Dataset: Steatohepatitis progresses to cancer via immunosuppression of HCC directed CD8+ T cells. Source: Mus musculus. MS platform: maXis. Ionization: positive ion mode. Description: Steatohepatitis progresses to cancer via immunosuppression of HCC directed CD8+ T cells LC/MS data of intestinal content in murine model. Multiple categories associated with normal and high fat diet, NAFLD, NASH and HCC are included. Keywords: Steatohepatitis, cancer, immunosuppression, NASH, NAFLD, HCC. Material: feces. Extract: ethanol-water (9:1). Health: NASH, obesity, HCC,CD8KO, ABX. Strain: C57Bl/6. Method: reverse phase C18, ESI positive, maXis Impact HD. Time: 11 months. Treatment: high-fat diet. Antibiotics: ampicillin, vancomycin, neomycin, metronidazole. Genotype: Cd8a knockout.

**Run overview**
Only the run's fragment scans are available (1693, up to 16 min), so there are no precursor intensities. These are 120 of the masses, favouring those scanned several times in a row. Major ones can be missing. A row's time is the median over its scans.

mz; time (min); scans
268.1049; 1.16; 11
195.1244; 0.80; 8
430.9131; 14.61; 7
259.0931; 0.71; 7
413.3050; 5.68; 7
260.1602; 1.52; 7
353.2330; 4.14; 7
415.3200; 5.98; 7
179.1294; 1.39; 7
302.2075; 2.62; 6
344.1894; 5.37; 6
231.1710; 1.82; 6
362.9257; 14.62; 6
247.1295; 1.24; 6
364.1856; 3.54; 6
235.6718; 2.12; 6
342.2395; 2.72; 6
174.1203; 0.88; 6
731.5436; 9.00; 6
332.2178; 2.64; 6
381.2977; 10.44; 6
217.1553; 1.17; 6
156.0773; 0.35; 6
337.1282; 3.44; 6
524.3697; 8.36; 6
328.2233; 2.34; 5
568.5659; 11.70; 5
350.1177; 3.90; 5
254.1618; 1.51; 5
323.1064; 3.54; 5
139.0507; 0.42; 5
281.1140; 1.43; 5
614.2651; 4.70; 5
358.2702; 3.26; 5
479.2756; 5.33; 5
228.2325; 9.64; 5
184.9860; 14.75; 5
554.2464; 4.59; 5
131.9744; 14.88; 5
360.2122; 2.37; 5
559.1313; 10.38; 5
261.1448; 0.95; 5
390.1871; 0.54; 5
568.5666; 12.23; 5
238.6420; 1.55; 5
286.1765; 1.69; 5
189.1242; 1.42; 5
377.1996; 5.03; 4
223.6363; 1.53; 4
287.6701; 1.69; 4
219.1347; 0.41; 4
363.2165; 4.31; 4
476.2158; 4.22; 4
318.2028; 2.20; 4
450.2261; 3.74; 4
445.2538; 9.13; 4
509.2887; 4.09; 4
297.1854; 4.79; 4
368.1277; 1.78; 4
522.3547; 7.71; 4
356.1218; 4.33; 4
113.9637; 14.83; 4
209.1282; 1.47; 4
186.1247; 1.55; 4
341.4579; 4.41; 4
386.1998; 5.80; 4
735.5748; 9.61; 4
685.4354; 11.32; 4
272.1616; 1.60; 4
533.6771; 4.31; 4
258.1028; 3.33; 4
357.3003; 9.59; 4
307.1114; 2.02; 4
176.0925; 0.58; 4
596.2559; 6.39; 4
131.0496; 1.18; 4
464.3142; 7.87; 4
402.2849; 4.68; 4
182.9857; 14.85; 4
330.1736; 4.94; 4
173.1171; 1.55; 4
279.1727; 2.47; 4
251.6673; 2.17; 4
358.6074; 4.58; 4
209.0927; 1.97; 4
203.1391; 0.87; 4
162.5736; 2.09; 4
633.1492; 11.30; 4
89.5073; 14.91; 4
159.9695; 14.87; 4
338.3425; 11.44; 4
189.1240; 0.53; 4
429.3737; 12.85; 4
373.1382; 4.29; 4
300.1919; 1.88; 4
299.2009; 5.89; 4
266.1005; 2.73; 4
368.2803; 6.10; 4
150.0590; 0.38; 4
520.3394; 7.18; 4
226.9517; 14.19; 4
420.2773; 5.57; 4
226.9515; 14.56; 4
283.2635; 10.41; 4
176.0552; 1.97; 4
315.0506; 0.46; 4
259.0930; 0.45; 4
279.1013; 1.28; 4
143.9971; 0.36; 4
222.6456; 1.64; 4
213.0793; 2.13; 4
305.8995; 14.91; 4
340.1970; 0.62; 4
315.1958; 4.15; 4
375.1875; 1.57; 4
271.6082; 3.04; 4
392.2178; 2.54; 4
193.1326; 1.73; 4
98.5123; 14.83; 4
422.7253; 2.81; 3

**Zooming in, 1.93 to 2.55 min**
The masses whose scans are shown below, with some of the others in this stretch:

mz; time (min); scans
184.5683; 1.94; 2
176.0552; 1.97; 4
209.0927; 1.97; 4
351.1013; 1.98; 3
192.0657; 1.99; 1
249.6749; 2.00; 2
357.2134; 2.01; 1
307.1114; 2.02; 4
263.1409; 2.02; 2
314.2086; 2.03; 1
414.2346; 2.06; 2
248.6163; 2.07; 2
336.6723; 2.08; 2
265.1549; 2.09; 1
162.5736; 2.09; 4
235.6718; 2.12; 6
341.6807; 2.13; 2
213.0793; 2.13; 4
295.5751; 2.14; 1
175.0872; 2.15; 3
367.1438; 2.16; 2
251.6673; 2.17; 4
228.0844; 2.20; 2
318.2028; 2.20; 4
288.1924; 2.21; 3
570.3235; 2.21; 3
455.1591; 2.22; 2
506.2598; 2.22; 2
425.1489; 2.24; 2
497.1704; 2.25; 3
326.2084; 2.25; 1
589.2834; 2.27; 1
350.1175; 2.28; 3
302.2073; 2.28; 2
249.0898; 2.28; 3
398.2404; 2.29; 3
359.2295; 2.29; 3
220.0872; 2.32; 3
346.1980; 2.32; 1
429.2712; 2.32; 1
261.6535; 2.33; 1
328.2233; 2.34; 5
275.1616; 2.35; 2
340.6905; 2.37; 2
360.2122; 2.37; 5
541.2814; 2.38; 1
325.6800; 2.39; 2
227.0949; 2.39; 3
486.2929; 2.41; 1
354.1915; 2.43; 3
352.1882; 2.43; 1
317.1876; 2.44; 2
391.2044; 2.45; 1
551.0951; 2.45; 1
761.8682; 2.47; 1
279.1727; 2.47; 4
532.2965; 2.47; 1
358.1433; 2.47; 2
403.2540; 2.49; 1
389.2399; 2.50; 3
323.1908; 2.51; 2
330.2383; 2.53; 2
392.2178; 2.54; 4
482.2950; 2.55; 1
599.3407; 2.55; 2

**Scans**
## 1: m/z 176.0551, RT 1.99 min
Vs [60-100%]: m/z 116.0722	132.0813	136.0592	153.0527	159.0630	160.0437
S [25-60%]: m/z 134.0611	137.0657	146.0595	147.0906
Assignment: Fragments with one fitting formula: 116.0722 C5H10NO2+.

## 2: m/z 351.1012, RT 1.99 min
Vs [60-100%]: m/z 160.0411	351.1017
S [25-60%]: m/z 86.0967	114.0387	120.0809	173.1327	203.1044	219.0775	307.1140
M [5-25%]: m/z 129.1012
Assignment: Likely formula C16H18N2O5S ([M+H]+, ion C16H19N2O5S+). A better scan would help confirm this.

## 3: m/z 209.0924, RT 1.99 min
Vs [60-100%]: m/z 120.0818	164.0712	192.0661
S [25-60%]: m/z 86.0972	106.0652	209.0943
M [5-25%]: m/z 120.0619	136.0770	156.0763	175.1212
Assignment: Best ion formula, uncertain: C10H13N2O3+.

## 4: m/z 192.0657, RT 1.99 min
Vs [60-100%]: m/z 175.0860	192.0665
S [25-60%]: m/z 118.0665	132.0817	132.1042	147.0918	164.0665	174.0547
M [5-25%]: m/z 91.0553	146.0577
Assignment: Likely formula C10H9NO3 ([M+H]+, ion C10H10NO3+).

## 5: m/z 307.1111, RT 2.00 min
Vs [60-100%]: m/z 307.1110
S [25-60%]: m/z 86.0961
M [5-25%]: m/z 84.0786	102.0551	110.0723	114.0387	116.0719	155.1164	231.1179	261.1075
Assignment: Likely formula C15H18N2O3S ([M+H]+, ion C15H19N2O3S+). A better scan would help confirm this.

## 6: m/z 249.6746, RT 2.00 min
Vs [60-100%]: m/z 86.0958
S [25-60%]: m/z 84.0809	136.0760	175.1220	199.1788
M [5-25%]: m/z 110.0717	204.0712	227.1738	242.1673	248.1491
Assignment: Unknown.

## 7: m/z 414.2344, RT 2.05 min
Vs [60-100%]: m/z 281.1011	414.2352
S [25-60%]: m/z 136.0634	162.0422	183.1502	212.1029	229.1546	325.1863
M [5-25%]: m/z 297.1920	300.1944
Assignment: Fragments: 325.1863 C15H25N4O4+, 297.1920 C14H25N4O3+, 281.1011 C14H17O6+, 229.1546 C11H21N2O3+, 212.1029 C9H14N3O3+, 183.1502 C10H19N2O+. Likely formula C18H31N5O6 ([M+H]+, ion C18H32N5O6+).
Structure candidates for C18H31N5O6 [M+H]+, most likely first:
  CCC(C)C(NC(=O)C1CCCN1C(=O)C(N)CC(N)=O)C(=O)NC(C)C(=O)O (in silico) (0.05)
  CC(C)CC(NC(=O)C1CCCN1C(=O)CNC(=O)CN)C(=O)NC(C)C(=O)O (0.04)
  CC(C)CC(NC(=O)C1CCCN1C(=O)C(N)CC(N)=O)C(=O)NC(C)C(=O)O (in silico) (0.03)
  not listed (0.88)

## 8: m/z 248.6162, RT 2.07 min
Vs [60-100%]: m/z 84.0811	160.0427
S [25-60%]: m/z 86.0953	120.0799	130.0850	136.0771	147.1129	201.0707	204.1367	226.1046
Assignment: No annotation.

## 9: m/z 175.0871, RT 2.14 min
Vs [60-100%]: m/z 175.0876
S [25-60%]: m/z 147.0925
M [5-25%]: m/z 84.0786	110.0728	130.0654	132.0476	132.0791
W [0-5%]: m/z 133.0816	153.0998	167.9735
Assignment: Likely formula C10H10N2O ([M+H]+, ion C10H11N2O+).
Structure candidates for C10H10N2O [M+H]+, most likely first:
  1,3-dihydro-5-methyl-2h-1,4-benzodiazepen-2-one, CC1=NCC(O)=Nc2ccccc21 (0.12)
  1-methyl-3H-1,3-benzodiazepin-2-one, CN1C(=O)NC=Cc2ccccc21 (0.08)
  not listed (0.80)

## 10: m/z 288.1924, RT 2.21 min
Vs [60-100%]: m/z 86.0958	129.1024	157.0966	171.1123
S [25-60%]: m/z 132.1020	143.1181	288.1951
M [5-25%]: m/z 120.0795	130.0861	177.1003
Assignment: Peaks explained: 171.1123 C8H15N2O2+, 157.0966 C7H13N2O2+, 129.1024 C6H13N2O+, 86.0958 C5H12N+. Likely formula C13H25N3O4 ([M+H]+, ion C13H26N3O4+).
Structure candidates for C13H25N3O4 [M+H]+, most likely first:
  Gly-Val-Leu, CC(C)CC(NC(=O)C(NC(=O)CN)C(C)C)C(=O)O (0.16)
  Gly-Leu-Val, CC(C)CC(NC(=O)CN)C(=O)NC(C(=O)O)C(C)C (0.11)
  Gly-Val-Ile, CCC(C)C(NC(=O)C(NC(=O)CN)C(C)C)C(=O)O (0.09)
  Gly-Ile-Val, CCC(C)C(NC(=O)CN)C(=O)NC(C(=O)O)C(C)C (0.07)
  not listed (0.57)

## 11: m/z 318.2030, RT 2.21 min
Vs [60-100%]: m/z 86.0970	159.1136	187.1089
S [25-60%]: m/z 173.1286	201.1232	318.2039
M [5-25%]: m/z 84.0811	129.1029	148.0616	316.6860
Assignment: Fragment formulas: 187.1089 C8H15N2O3+, 159.1136 C7H15N2O2+, 86.0970 C5H12N+. Likely formula C14H27N3O5 ([M+H]+, ion C14H28N3O5+). Class: Carboxylic acids and derivatives.

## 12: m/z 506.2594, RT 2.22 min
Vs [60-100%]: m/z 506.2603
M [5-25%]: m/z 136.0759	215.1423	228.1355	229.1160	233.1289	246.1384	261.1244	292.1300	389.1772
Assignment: Best ion formula, uncertain: C24H36N5O7+. This spectrum alone may not be enough to confirm it.

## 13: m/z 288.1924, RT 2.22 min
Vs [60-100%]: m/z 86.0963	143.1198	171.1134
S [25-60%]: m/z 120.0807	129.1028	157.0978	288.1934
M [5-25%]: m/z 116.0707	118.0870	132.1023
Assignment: Likely formula C13H25N3O4 ([M+H]+, ion C13H26N3O4+).
Structure candidates for C13H25N3O4 [M+H]+, most likely first:
  Gly-Val-Leu, CC(C)CC(NC(=O)C(NC(=O)CN)C(C)C)C(=O)O (0.16)
  Gly-Leu-Val, CC(C)CC(NC(=O)CN)C(=O)NC(C(=O)O)C(C)C (0.11)
  Gly-Val-Ile, CCC(C)C(NC(=O)C(NC(=O)CN)C(C)C)C(=O)O (0.09)
  Gly-Ile-Val, CCC(C)C(NC(=O)CN)C(=O)NC(C(=O)O)C(C)C (0.07)
  not listed (0.57)

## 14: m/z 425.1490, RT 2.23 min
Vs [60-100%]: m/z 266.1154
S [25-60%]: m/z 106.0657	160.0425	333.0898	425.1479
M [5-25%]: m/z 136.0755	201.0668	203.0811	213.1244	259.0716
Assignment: Likely formula C18H24N4O6S ([M+H]+, ion C18H25N4O6S+).
Structure candidates for C18H24N4O6S [M+H]+, most likely first:
  CC1(C)SC(C(NC(=O)C(N)c2ccccc2)C(=O)NCC(=O)O)NC1C(=O)O (in silico) (0.22)
  not listed (0.78)

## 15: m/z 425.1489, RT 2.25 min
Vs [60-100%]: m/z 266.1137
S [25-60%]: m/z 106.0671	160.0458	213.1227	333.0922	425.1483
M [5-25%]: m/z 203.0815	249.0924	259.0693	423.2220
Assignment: Likely formula C18H24N4O6S ([M+H]+, ion C18H25N4O6S+). A better scan would help confirm this.
Structure candidates for C18H24N4O6S [M+H]+, most likely first:
  CC1(C)SC(C(NC(=O)C(N)c2ccccc2)C(=O)NCC(=O)O)NC1C(=O)O (in silico) (0.18)
  not listed (0.82)

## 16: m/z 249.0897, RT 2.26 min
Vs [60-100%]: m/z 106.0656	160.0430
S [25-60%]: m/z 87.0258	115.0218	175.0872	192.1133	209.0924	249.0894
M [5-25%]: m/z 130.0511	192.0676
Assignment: Fragments with one fitting formula: 106.0656 C7H8N+.

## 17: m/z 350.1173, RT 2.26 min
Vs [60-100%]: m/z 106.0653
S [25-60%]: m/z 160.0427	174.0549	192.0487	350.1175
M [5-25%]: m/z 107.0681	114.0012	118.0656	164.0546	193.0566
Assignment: Peaks explained: 192.0487 C10H10NOS+, 174.0549 C10H8NO2+, 164.0546 C9H10NS+, 160.0427 C6H10NO2S+, 114.0012 C4H4NOS+, 106.0653 C7H8N+. Level 2: Ampicillin | C16H19N3O4S | [M+H]+ | C12SC(C)(C)C(C(=O)O)N1C(=O)C2NC(=O)C(N)c1ccccc1

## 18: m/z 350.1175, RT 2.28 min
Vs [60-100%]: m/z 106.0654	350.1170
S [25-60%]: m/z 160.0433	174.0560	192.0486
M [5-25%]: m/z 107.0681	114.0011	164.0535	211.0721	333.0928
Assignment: Ampicillin, C16H19N3O4S, [M+H]+, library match (level 2). SMILES CC1(C)SC2C(NC(=O)C(N)c3ccccc3)C(=O)N2C1C(=O)O

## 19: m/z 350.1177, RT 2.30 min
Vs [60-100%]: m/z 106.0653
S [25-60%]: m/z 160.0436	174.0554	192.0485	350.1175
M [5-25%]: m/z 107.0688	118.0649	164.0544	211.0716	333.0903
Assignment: Level 2: Ampicillin | C16H19N3O4S | [M+H]+ | CC1(C)SC2C(NC(=O)C(N)c3ccccc3)C(=O)N2C1C(=O)O

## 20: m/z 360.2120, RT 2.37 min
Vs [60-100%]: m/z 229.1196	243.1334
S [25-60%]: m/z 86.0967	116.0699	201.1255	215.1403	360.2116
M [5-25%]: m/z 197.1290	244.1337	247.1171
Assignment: Likely formula C16H29N3O6 ([M+H]+, ion C16H30N3O6+).

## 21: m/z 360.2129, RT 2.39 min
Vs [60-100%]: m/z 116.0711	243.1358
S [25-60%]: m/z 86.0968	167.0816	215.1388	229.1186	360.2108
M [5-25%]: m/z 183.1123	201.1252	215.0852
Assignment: Likely formula C16H29N3O6 ([M+H]+, ion C16H30N3O6+).

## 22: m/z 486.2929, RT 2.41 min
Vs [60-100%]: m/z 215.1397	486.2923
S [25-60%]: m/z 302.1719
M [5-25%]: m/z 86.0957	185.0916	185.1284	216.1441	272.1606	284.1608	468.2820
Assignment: Fragments: 302.1719 C13H24N3O5+, 215.1397 C10H19N2O3+. Likely formula C22H39N5O7 ([M+H]+, ion C22H40N5O7+).
Structure candidates for C22H39N5O7 [M+H]+, most likely first:
  CC(C)CC(N)C(=O)NC(C)C(=O)NC(CO)C(=O)N1CCCC1C(=O)NC(C(=O)O)C(C)C (in silico) (0.09)
  CC(C)CC(NC(=O)C(C)N)C(=O)NC(CO)C(=O)N1CCCC1C(=O)NC(C(=O)O)C(C)C (in silico) (0.03)
  not listed (0.88)

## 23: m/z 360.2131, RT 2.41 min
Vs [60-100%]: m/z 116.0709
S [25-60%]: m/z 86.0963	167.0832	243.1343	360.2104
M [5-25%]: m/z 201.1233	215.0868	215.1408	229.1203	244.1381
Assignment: Peaks explained: 243.1343 C11H19N2O4+, 201.1233 C9H17N2O3+, 167.0832 C8H11N2O2+, 116.0709 C5H10NO2+, 86.0963 C5H12N+. Likely formula C16H29N3O6 ([M+H]+, ion C16H30N3O6+).

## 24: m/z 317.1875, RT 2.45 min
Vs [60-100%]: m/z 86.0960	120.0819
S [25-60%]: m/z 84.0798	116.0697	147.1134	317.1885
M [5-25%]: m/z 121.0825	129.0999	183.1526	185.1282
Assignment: Fragments with one fitting formula: 116.0697 C5H10NO2+, 86.0960 C5H12N+, 84.0798 C5H10N+.

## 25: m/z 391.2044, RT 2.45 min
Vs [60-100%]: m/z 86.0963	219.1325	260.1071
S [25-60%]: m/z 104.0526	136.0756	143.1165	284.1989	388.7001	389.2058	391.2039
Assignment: Likely formula C16H30N4O5S ([M+H]+, ion C16H31N4O5S+). A better scan would help confirm this.

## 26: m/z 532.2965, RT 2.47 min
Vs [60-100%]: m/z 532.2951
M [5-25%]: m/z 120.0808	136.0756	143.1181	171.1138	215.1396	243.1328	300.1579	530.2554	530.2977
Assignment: Not annotated.

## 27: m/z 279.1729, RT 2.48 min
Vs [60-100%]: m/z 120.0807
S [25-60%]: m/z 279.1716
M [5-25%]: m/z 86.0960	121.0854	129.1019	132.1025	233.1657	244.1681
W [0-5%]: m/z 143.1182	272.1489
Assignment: Likely formula C15H22N2O3 ([M+H]+, ion C15H23N2O3+).

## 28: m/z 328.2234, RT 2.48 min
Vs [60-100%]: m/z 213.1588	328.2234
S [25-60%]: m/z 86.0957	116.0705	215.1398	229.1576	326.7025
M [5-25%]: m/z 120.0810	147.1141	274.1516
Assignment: Assigned ions: 215.1398 C10H19N2O3+, 213.1588 C11H21N2O2+, 147.1141 C6H15N2O2+, 120.0810 C8H10N+, 116.0705 C5H10NO2+, 86.0957 C5H12N+. Likely formula C16H29N3O4 ([M+H]+, ion C16H30N3O4+).
Structure candidates for C16H29N3O4 [M+H]+, most likely first:
  Leu-Val-Pro, CC(C)CC(N)C(=O)NC(C(=O)N1CCCC1C(=O)O)C(C)C (0.06)
  Ile-Val-Pro, CCC(C)C(N)C(=O)NC(C(=O)N1CCCC1C(=O)O)C(C)C (0.04)
  Val-Leu-Pro, CC(C)CC(NC(=O)C(N)C(C)C)C(=O)N1CCCC1C(=O)O (0.03)
  not listed (0.87)

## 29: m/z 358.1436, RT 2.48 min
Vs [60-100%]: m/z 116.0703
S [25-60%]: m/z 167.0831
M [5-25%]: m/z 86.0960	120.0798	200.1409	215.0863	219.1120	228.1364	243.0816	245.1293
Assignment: Likely formula C15H23N3O5S ([M+H]+, ion C15H24N3O5S+). A better scan would help confirm this.
Structure candidates, most likely first:
  CSCCC(NC(=O)C1CCC(=O)N1)C(=O)N1CCCC1C(=O)O as [M+H]+ (in silico) (0.17)
  Glu-Met-Pro, CSCCC(NC(=O)C(N)CCC(=O)O)C(=O)N1CCCC1C(=O)O as [M+H-H2O]+ (0.04)
  not listed (0.79)

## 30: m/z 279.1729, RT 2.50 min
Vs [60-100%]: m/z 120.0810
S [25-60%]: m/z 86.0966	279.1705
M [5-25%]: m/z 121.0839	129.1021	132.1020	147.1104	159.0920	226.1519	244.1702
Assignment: Fragment formulas: 159.0920 C10H11N2+, 120.0810 C8H10N+, 86.0966 C5H12N+. Likely formula C15H22N2O3 ([M+H]+, ion C15H23N2O3+).

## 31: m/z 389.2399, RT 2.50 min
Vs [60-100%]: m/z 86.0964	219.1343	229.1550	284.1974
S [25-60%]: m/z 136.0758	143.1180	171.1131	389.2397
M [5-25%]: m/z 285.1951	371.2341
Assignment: Likely formula C17H32N4O6 ([M+H]+, ion C17H33N4O6+). Class: Polypeptides.

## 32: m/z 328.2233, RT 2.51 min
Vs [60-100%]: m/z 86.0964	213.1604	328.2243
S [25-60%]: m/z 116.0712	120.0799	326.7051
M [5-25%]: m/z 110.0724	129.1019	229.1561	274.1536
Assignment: Likely formula C16H29N3O4 ([M+H]+, ion C16H30N3O4+). A better scan would help confirm this.

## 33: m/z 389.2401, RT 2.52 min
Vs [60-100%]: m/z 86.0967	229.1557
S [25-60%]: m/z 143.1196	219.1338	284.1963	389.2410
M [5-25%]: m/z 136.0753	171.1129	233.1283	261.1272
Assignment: Likely formula C17H32N4O6 ([M+H]+, ion C17H33N4O6+).

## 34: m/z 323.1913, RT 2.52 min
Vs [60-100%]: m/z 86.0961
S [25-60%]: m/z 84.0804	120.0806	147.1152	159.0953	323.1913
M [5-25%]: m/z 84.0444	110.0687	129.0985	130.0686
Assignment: Fragments with one fitting formula: 86.0961 C5H12N+, 84.0804 C5H10N+.

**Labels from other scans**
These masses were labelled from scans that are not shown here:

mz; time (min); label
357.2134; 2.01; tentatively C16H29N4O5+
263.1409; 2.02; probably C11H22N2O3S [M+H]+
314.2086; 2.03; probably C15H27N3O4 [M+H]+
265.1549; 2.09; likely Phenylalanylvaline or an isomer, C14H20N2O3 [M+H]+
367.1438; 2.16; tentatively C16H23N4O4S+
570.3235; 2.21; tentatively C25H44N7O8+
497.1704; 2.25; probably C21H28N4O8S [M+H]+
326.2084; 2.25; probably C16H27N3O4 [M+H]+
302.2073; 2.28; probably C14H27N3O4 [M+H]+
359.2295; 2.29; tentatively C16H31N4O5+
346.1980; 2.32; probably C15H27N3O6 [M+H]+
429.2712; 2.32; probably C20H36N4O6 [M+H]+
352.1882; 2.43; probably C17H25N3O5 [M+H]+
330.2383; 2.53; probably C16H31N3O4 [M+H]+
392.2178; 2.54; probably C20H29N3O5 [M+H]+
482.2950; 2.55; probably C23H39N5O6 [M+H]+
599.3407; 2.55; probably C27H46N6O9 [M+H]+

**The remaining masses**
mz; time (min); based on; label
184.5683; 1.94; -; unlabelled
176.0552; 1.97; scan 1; unlabelled
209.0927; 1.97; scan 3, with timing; probably [M+NH4]+ of the molecule that gives 192.0657 (C10H9NO3)
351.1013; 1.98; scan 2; probably C16H18N2O5S [M+H]+
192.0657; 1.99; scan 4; probably C10H9NO3 [M+H]+
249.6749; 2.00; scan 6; unlabelled
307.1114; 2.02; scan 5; probably C15H18N2O3S [M+H]+
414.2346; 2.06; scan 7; probably C18H31N5O6 [M+H]+
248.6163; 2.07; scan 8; unlabelled
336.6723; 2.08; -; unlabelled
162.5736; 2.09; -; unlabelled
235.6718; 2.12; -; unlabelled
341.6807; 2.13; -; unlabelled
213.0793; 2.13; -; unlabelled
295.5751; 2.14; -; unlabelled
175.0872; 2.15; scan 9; probably C10H10N2O [M+H]+
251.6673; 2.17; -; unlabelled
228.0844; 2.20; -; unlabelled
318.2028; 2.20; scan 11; probably C14H27N3O5 [M+H]+
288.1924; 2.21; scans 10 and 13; probably C13H25N3O4 [M+H]+
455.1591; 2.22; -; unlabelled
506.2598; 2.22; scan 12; tentatively C24H36N5O7+
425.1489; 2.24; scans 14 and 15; probably C18H24N4O6S [M+H]+
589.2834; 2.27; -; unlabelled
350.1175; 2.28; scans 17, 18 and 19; putatively Ampicillin, C16H19N3O4S [M+H]+
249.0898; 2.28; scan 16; unlabelled
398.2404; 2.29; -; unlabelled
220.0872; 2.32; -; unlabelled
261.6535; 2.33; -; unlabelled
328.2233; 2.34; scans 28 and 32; probably C16H29N3O4 [M+H]+
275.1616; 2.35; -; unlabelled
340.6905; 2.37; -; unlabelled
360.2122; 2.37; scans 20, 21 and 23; probably C16H29N3O6 [M+H]+
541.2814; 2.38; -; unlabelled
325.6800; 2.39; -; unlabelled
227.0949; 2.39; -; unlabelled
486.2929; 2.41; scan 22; probably C22H39N5O7 [M+H]+
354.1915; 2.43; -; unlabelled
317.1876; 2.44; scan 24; unlabelled
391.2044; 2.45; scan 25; probably C16H30N4O5S [M+H]+
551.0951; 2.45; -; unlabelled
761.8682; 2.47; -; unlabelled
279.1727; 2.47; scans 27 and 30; probably C15H22N2O3 [M+H]+
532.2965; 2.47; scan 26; unlabelled
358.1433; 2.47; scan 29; probably C15H23N3O5S [M+H]+
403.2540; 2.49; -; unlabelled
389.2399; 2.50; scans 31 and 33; probably C17H32N4O6 [M+H]+
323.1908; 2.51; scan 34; unlabelled

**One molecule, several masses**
- At 1.99 min, 2 masses probably come from one molecule, C10H9NO3: 192.0657 [M+H]+ and 209.0927 [M+NH4]+.